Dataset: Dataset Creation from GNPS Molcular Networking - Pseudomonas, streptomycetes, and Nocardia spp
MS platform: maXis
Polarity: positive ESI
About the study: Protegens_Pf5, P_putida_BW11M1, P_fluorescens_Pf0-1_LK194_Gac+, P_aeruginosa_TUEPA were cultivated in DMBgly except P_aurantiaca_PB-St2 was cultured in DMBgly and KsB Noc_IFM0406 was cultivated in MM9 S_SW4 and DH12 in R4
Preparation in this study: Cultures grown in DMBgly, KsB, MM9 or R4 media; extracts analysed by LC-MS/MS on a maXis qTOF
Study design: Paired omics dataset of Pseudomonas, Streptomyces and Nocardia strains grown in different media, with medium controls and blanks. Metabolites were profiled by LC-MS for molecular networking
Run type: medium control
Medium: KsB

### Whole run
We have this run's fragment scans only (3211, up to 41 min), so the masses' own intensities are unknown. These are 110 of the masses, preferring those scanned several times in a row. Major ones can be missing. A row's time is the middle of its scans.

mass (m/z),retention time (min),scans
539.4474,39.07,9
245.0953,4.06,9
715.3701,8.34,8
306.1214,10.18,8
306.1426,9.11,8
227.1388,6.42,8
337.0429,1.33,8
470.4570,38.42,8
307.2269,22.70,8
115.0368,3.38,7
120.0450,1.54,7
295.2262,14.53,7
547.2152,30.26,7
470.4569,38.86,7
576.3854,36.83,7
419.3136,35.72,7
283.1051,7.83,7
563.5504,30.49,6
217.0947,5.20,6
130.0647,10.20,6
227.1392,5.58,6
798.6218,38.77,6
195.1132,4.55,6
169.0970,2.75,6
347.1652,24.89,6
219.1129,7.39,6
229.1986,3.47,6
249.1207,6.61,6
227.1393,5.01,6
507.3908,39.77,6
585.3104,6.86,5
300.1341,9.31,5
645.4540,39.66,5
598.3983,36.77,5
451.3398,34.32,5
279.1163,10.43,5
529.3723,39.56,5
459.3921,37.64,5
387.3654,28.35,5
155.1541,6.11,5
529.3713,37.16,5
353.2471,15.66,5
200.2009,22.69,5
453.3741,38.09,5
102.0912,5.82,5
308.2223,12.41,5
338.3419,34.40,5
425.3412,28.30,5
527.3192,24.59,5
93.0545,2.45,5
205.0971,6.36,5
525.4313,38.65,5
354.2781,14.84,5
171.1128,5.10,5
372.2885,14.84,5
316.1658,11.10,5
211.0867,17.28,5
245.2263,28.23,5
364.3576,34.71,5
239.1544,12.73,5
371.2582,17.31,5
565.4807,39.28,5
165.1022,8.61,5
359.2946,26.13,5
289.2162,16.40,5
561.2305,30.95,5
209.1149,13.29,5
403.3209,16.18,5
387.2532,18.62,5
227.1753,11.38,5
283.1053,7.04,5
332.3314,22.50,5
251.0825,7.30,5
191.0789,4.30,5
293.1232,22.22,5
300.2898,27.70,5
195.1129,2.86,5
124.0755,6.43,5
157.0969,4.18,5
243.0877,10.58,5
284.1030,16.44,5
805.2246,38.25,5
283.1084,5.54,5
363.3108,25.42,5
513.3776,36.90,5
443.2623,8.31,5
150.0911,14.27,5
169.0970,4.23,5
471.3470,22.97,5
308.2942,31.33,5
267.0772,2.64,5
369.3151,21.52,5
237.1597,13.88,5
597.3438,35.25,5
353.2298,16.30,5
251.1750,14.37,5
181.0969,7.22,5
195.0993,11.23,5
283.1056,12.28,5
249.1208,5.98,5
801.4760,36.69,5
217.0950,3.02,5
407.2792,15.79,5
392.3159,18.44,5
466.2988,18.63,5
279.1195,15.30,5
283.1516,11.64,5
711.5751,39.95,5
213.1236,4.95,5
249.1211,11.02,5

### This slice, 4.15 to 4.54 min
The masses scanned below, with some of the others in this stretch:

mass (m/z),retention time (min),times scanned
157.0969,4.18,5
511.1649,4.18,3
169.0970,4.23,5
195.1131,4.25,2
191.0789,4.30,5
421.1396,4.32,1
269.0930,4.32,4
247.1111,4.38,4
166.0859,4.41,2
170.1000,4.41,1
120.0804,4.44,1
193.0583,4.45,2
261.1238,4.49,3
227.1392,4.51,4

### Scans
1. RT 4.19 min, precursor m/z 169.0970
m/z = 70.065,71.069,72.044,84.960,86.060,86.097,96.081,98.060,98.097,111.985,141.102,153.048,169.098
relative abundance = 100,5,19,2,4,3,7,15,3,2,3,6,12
Tentatively Cyclo(-Ala-Pro), CC1N=C(O)C2CCCN2C1=O or a related isomer (C8H12N2O2, [M+H]+).
Structure candidates for C8H12N2O2 [M+H]+, most likely first:
40% Cyclo(-Ala-Pro), CC1N=C(O)C2CCCN2C1=O
60% not listed
Peaks:
70.065 C4H8N+ (loss of C4H5NO2)
72.044 C3H6NO+ (loss of C5H7NO)
96.081 C6H10N+ (loss of C2H3NO2)
98.060 C5H8NO+ (loss of C3H5NO)
169.098 C8H13N2O2+ precursor

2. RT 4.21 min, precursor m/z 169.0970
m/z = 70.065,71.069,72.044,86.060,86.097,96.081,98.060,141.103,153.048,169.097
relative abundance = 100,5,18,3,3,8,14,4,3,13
Tentatively Cyclo(-Ala-Pro), CC1N=C(O)C2CCCN2C1=O or a related isomer (C8H12N2O2, [M+H]+).
Structure candidates for C8H12N2O2 [M+H]+, most likely first:
41% Cyclo(-Ala-Pro), CC1N=C(O)C2CCCN2C1=O
59% not listed
Peaks:
70.065 C4H8N+ (loss of C4H5NO2)
72.044 C3H6NO+ (loss of C5H7NO)
96.081 C6H10N+ (loss of C2H3NO2)
98.060 C5H8NO+ (loss of C3H5NO)
169.097 C8H13N2O2+ precursor

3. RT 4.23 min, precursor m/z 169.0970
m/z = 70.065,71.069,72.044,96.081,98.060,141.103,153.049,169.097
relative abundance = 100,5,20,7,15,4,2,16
Tentatively Cyclo(-Ala-Pro), CC1N=C(O)C2CCCN2C1=O or a related isomer (C8H12N2O2, [M+H]+).
Structure candidates for C8H12N2O2 [M+H]+, most likely first:
41% Cyclo(-Ala-Pro), CC1N=C(O)C2CCCN2C1=O
59% not listed
Peaks:
70.065 C4H8N+ (loss of C4H5NO2)
72.044 C3H6NO+ (loss of C5H7NO)
96.081 C6H10N+ (loss of C2H3NO2)
98.060 C5H8NO+ (loss of C3H5NO)
141.103 C7H13N2O+ (loss of CO)
169.097 C8H13N2O2+ precursor

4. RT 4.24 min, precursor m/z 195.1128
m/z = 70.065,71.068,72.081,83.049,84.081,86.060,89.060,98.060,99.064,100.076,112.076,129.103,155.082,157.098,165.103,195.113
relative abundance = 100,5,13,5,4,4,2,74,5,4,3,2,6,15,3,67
The ion is C10H15N2O2+.
Peaks:
70.065 C4H8N+
72.081 C4H10N+
83.049 C5H7O+
98.060 C5H8NO+ (loss of C5H7NO)
100.076 C5H10NO+ (loss of C5H5NO)
155.082 C7H11N2O2+ (loss of C3H4)
157.098 C7H13N2O2+ (loss of C3H2)
195.113 C10H15N2O2+ precursor

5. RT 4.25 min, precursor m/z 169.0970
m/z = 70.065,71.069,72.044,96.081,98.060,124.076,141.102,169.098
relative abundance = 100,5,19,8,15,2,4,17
Tentatively Cyclo(-Ala-Pro), CC1N=C(O)C2CCCN2C1=O or a related isomer (C8H12N2O2, [M+H]+). Class: Carboxylic acids and derivatives.
Structure candidates for C8H12N2O2 [M+H]+, most likely first:
41% Cyclo(-Ala-Pro), CC1N=C(O)C2CCCN2C1=O
59% not listed
Peaks:
70.065 C4H8N+ (loss of C4H5NO2)
72.044 C3H6NO+ (loss of C5H7NO)
96.081 C6H10N+ (loss of C2H3NO2)
98.060 C5H8NO+ (loss of C3H5NO)
141.102 C7H13N2O+ (loss of CO)
169.098 C8H13N2O2+ precursor

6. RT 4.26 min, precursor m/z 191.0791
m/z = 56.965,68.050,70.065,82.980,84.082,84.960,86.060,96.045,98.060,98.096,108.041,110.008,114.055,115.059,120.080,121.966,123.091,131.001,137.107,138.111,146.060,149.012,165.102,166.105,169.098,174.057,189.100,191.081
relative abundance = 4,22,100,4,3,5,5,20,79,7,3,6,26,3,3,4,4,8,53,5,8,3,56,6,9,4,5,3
Appears at about the same time as scan 1, and the two masses fit one molecule, C8H12N2O2, as [M+H]+ there and [M+Na]+ here. The ion is then C8H12N2NaO2+.
Structure candidates for C8H12N2O2 [M+Na]+, most likely first:
41% Cyclo(-Ala-Pro), CC1N=C(O)C2CCCN2C1=O
59% not listed
Peaks:
68.050 C4H6N+
70.065 C4H8N+
86.060 C4H8NO+
96.045 C5H6NO+ (loss of C3H6NNaO)
98.060 C5H8NO+ (loss of C3H4NNaO)
98.096 C6H12N+ (loss of C2NNaO2)
114.055 C5H8NO2+ (loss of C3H4NNa)
123.091 C7H11N2+ (loss of CHNaO2)
191.081 C8H12N2NaO2+ precursor

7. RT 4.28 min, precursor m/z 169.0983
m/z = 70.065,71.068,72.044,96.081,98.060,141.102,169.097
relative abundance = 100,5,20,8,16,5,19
Small ions: 98.060 C5H8NO+, 96.081 C6H10N+, 72.044 C3H6NO+, 70.065 C4H8N+.

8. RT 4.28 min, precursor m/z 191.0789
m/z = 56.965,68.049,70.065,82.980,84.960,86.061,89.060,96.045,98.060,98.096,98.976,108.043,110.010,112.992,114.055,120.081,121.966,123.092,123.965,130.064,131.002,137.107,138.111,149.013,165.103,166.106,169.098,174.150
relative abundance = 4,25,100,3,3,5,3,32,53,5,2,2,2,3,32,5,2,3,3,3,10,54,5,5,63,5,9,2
Appears at about the same time as scan 1, and together they fit one molecule, C8H12N2O2, as [M+H]+ there and [M+Na]+ here. That would make the ion C8H12N2NaO2+.
Structure candidates for C8H12N2O2 [M+Na]+, most likely first:
41% Cyclo(-Ala-Pro), CC1N=C(O)C2CCCN2C1=O
59% not listed
Peaks:
68.049 C4H6N+
70.065 C4H8N+
86.061 C4H8NO+
96.045 C5H6NO+ (loss of C3H6NNaO)
98.060 C5H8NO+ (loss of C3H4NNaO)
98.096 C6H12N+ (loss of C2NNaO2)
114.055 C5H8NO2+ (loss of C3H4NNa)
120.081 C8H10N+ (loss of H2NNaO2)

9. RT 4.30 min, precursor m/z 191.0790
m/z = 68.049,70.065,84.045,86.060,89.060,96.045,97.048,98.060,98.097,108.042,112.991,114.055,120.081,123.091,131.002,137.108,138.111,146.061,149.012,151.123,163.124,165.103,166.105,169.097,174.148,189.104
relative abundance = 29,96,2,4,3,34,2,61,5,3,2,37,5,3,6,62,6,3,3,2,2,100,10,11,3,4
Comes out with scan 1, and the two masses fit one molecule, C8H12N2O2, as [M+H]+ there and [M+Na]+ here. So this ion is probably C8H12N2NaO2+.
Structure candidates for C8H12N2O2 [M+Na]+, most likely first:
41% Cyclo(-Ala-Pro), CC1N=C(O)C2CCCN2C1=O
59% not listed
Peaks:
68.049 C4H6N+
70.065 C4H8N+
86.060 C4H8NO+
96.045 C5H6NO+ (loss of C3H6NNaO)
98.060 C5H8NO+ (loss of C3H4NNaO)
98.097 C6H12N+ (loss of C2NNaO2)
114.055 C5H8NO2+ (loss of C3H4NNa)
120.081 C8H10N+ (loss of H2NNaO2)

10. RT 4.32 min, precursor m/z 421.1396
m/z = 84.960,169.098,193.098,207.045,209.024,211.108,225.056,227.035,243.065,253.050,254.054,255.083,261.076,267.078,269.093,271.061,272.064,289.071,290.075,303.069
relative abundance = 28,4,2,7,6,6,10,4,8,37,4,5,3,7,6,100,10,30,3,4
Candidate ion formulas, none certain: C18H26N2NaO6S+ 0.10.

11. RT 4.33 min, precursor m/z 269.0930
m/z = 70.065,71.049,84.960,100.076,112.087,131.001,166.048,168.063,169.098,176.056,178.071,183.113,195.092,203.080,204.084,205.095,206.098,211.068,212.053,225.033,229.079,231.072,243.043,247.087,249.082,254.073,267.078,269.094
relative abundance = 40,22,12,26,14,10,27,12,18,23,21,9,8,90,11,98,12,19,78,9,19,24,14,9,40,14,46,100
Likely formula C10H18N2O3S ([M+Na]+, ion C10H18N2NaO3S+). Another ion of the same compound would help confirm this.
Peaks:
70.065 C4H8N+
71.049 C4H7O+
100.076 C5H10NO+
166.048 C6H9NNaO3+
168.063 C6H11NNaO3+
169.098 C8H13N2O2+ (loss of C2H5NaOS)
183.113 C9H15N2O2+ (loss of CH3NaOS)
195.092 C8H16N2NaS+ (loss of C2H2O3)
205.095 C9H14N2NaO2+ (loss of CH4OS)
269.094 C10H18N2NaO3S+ precursor

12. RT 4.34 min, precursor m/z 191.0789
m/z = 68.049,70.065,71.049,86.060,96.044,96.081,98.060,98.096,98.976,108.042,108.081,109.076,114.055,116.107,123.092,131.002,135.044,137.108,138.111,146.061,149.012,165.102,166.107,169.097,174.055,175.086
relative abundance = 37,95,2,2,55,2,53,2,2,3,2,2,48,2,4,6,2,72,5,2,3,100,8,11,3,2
Comes out with scan 1, and together they fit one molecule, C8H12N2O2, as [M+H]+ there and [M+Na]+ here. So this ion is probably C8H12N2NaO2+.
Peaks:
68.049 C4H6N+
70.065 C4H8N+
96.044 C5H6NO+ (loss of C3H6NNaO)
98.060 C5H8NO+ (loss of C3H4NNaO)
114.055 C5H8NO2+ (loss of C3H4NNa)

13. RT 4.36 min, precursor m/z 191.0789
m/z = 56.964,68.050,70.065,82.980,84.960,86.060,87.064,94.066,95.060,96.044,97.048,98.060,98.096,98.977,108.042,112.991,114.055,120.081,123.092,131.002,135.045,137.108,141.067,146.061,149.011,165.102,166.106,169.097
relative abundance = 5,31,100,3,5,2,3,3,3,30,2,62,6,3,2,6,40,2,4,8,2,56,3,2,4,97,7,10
Appears at about the same time as scan 1, and together they fit one molecule, C8H12N2O2, as [M+H]+ there and [M+Na]+ here. The ion is then C8H12N2NaO2+.
Structure candidates for C8H12N2O2 [M+Na]+, most likely first:
41% Cyclo(-Ala-Pro), CC1N=C(O)C2CCCN2C1=O
59% not listed
Peaks:
68.050 C4H6N+
70.065 C4H8N+
96.044 C5H6NO+ (loss of C3H6NNaO)
98.060 C5H8NO+ (loss of C3H4NNaO)
98.096 C6H12N+ (loss of C2NNaO2)
114.055 C5H8NO2+ (loss of C3H4NNa)

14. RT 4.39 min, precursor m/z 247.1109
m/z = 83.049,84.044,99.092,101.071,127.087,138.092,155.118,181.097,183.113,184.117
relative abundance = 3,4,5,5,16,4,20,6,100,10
Elutes with scan 11, and together they fit one molecule, C10H18N2O3S, as [M+Na]+ there and [M+H]+ here. The ion is then C10H19N2O3S+.
Peaks:
99.092 C5H11N2+
101.071 C4H9N2O+
127.087 C6H11N2O+
138.092 C8H12NO+
155.118 C8H15N2O+ (loss of C2H4O2S)
181.097 C9H13N2O2+
183.113 C9H15N2O2+ (loss of CH4OS)

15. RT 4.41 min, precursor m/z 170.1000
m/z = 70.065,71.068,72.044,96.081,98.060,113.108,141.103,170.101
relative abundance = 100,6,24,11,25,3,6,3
[M+H]+ of C8H12N2O2; best candidate, uncertain: Cyclo(-Ala-Pro), CC1N=C(O)C2CCCN2C1=O. Class: Carboxylic acids and derivatives. What was isolated is the M+1 isotope of that ion.

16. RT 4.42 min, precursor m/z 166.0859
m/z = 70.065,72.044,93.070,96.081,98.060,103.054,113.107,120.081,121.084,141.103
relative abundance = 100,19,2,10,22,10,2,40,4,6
The ion is C9H12NO2+.
Peaks:
70.065 C4H8N+ (loss of C5H4O2)
72.044 C3H6NO+ (loss of C6H6O)
96.081 C6H10N+ (loss of C3H2O2)
98.060 C5H8NO+ (loss of C4H4O)
103.054 C8H7+ (loss of CH5NO2)
120.081 C8H10N+ (loss of CH2O2)

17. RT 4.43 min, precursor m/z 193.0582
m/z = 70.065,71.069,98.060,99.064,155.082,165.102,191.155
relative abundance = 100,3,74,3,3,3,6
Ion formula probably C7H10N2NaO3+. Another ion of the same compound would help confirm this.
Peaks:
70.065 C4H8N+
98.060 C5H8NO+ (loss of C2H2NNaO2)

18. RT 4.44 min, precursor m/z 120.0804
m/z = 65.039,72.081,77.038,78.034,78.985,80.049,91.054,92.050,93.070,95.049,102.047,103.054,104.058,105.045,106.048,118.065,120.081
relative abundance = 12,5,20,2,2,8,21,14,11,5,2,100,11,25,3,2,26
The ion is C8H10N+.
Peaks:
65.039 C5H5+ (loss of C3H5N)
77.038 C6H5+ (loss of C2H5N)
80.049 C5H6N+ (loss of C3H4)
91.054 C7H7+ (loss of CH3N)
92.050 C6H6N+ (loss of C2H4)
93.070 C7H9+ (loss of HCN)
103.054 C8H7+ (loss of NH3)
120.081 C8H10N+ precursor

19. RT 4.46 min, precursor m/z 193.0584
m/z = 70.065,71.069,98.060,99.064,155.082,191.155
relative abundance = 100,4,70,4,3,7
Ion formula probably C7H10N2NaO3+. Another ion of the same compound would help confirm this.
Peaks:
70.065 C4H8N+
98.060 C5H8NO+ (loss of C2H2NNaO2)

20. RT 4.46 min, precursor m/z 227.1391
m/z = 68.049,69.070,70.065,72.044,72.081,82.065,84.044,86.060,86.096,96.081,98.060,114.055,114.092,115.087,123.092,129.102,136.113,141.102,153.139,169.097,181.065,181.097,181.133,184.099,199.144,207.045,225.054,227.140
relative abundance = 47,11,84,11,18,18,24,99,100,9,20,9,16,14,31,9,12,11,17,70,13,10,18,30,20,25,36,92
Likely formula C11H18N2O3 ([M+H]+, ion C11H19N2O3+).
Structure candidates for C11H18N2O3 [M+H]+, most likely first:
20% cyclo(L-Leu-L-4-Hyp), CC(C)CC1NC(=O)C2CC(O)CN2C1=O
15% CC(C)CC1NC(=O)C2C(O)CCN2C1=O
12% CCC(C)C1NC(=O)C2C(O)CCN2C1=O
7% CCC(C)C1NC(=O)C2CCC(O)N2C1=O
7% CC(C)CC1N=C(O)C2CCC(O)N2C1=O
39% not listed
Peaks:
68.049 C4H6N+
69.070 C5H9+
70.065 C4H8N+
72.044 C3H6NO+
72.081 C4H10N+
82.065 C5H8N+
84.044 C4H6NO+
86.060 C4H8NO+
86.096 C5H12N+
96.081 C6H10N+
98.060 C5H8NO+
114.055 C5H8NO2+
114.092 C6H12NO+
115.087 C5H11N2O+
123.092 C7H11N2+
129.102 C6H13N2O+ (loss of C5H6O2)
136.113 C9H14N+ (loss of C2H5NO3)
141.102 C7H13N2O+ (loss of C4H6O2)
153.139 C9H17N2+ (loss of C2H2O3)
169.097 C8H13N2O2+ (loss of C3H6O)
181.097 C9H13N2O2+ (loss of C2H6O)
181.133 C10H17N2O+ (loss of CH2O2)
199.144 C10H19N2O2+ (loss of CO)
227.140 C11H19N2O3+ precursor

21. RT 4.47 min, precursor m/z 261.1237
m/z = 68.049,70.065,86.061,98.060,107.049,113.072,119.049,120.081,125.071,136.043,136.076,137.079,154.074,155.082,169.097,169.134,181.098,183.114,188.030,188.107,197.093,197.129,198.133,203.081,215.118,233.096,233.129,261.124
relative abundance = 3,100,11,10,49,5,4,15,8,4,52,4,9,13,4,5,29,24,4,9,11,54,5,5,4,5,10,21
The ion is C14H17N2O3+.
Peaks:
70.065 C4H8N+
86.061 C4H8NO+
98.060 C5H8NO+
107.049 C7H7O+
113.072 C5H9N2O+
120.081 C8H10N+
125.071 C6H9N2O+
136.076 C8H10NO+
155.082 C7H11N2O2+
169.097 C8H13N2O2+ (loss of C6H4O)
181.098 C9H13N2O2+ (loss of C5H4O)
188.107 C12H14NO+ (loss of C2H3NO2)
197.093 C9H13N2O3+ (loss of C5H4)
215.118 C13H15N2O+ (loss of CH2O2)
233.129 C13H17N2O2+ (loss of CO)
261.124 C14H17N2O3+ precursor

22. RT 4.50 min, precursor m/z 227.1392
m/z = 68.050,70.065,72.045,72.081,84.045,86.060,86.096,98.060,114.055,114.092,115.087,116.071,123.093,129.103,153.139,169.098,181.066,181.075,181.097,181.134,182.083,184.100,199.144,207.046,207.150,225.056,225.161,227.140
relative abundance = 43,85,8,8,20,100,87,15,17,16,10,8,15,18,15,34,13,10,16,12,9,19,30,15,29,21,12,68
Likely formula C11H18N2O3 ([M+H]+, ion C11H19N2O3+).
Structure candidates for C11H18N2O3 [M+H]+, most likely first:
20% CC(C)CC1NC(=O)C2C(O)CCN2C1=O
19% cyclo(L-Leu-L-4-Hyp), CC(C)CC1NC(=O)C2CC(O)CN2C1=O
12% CCC(C)C1NC(=O)C2C(O)CCN2C1=O
6% CC(C)CC1N=C(O)C2CCC(O)N2C1=O
5% CCC(C)C1NC(=O)C2CC(O)CN2C1=O
38% not listed
Peaks:
68.050 C4H6N+
70.065 C4H8N+
72.045 C3H6NO+
72.081 C4H10N+
84.045 C4H6NO+
86.060 C4H8NO+
86.096 C5H12N+
98.060 C5H8NO+
114.055 C5H8NO2+
114.092 C6H12NO+
115.087 C5H11N2O+
116.071 C5H10NO2+
123.093 C7H11N2+
129.103 C6H13N2O+ (loss of C5H6O2)
153.139 C9H17N2+ (loss of C2H2O3)
169.098 C8H13N2O2+ (loss of C3H6O)
181.075 C9H11NO3+•
181.097 C9H13N2O2+ (loss of C2H6O)
181.134 C10H17N2O+ (loss of CH2O2)
199.144 C10H19N2O2+ (loss of CO)
227.140 C11H19N2O3+ precursor

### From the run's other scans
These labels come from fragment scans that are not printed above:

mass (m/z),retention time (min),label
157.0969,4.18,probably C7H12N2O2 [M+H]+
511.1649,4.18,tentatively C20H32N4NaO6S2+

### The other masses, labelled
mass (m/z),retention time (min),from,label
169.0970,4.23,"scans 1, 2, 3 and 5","tentatively Cyclo(-Ala-Pro) or an isomer, C8H12N2O2 [M+H]+"
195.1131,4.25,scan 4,C10H15N2O2+
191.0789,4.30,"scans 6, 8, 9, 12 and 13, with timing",probably [M+Na]+ of the molecule that gives 169.0970 (tentatively Cyclo(-Ala-Pro) or an isomer)
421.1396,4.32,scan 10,not assigned
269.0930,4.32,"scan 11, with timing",probably [M+Na]+ of the molecule that gives 247.1111 (C10H18N2O3S)
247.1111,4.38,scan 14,probably C10H18N2O3S [M+H]+
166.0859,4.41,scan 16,C9H12NO2+
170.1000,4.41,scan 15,perhaps an isotope peak of C8H13N2O2+
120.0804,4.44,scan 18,C8H10N+
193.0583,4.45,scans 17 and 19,tentatively C7H10N2NaO3+
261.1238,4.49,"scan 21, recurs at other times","C14H17N2O3+ (perhaps background, or a peak's tail)"
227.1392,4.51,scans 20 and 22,probably C11H18N2O3 [M+H]+

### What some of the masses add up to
- At 4.23 min, 2 masses probably come from one molecule, tentatively Cyclo(-Ala-Pro) or an isomer (C8H12N2O2): 169.0970 [M+H]+ and 191.0789 [M+Na]+.
- At 4.38 min, 2 masses probably come from one molecule, C10H18N2O3S: 247.1111 [M+H]+ and 269.0930 [M+Na]+.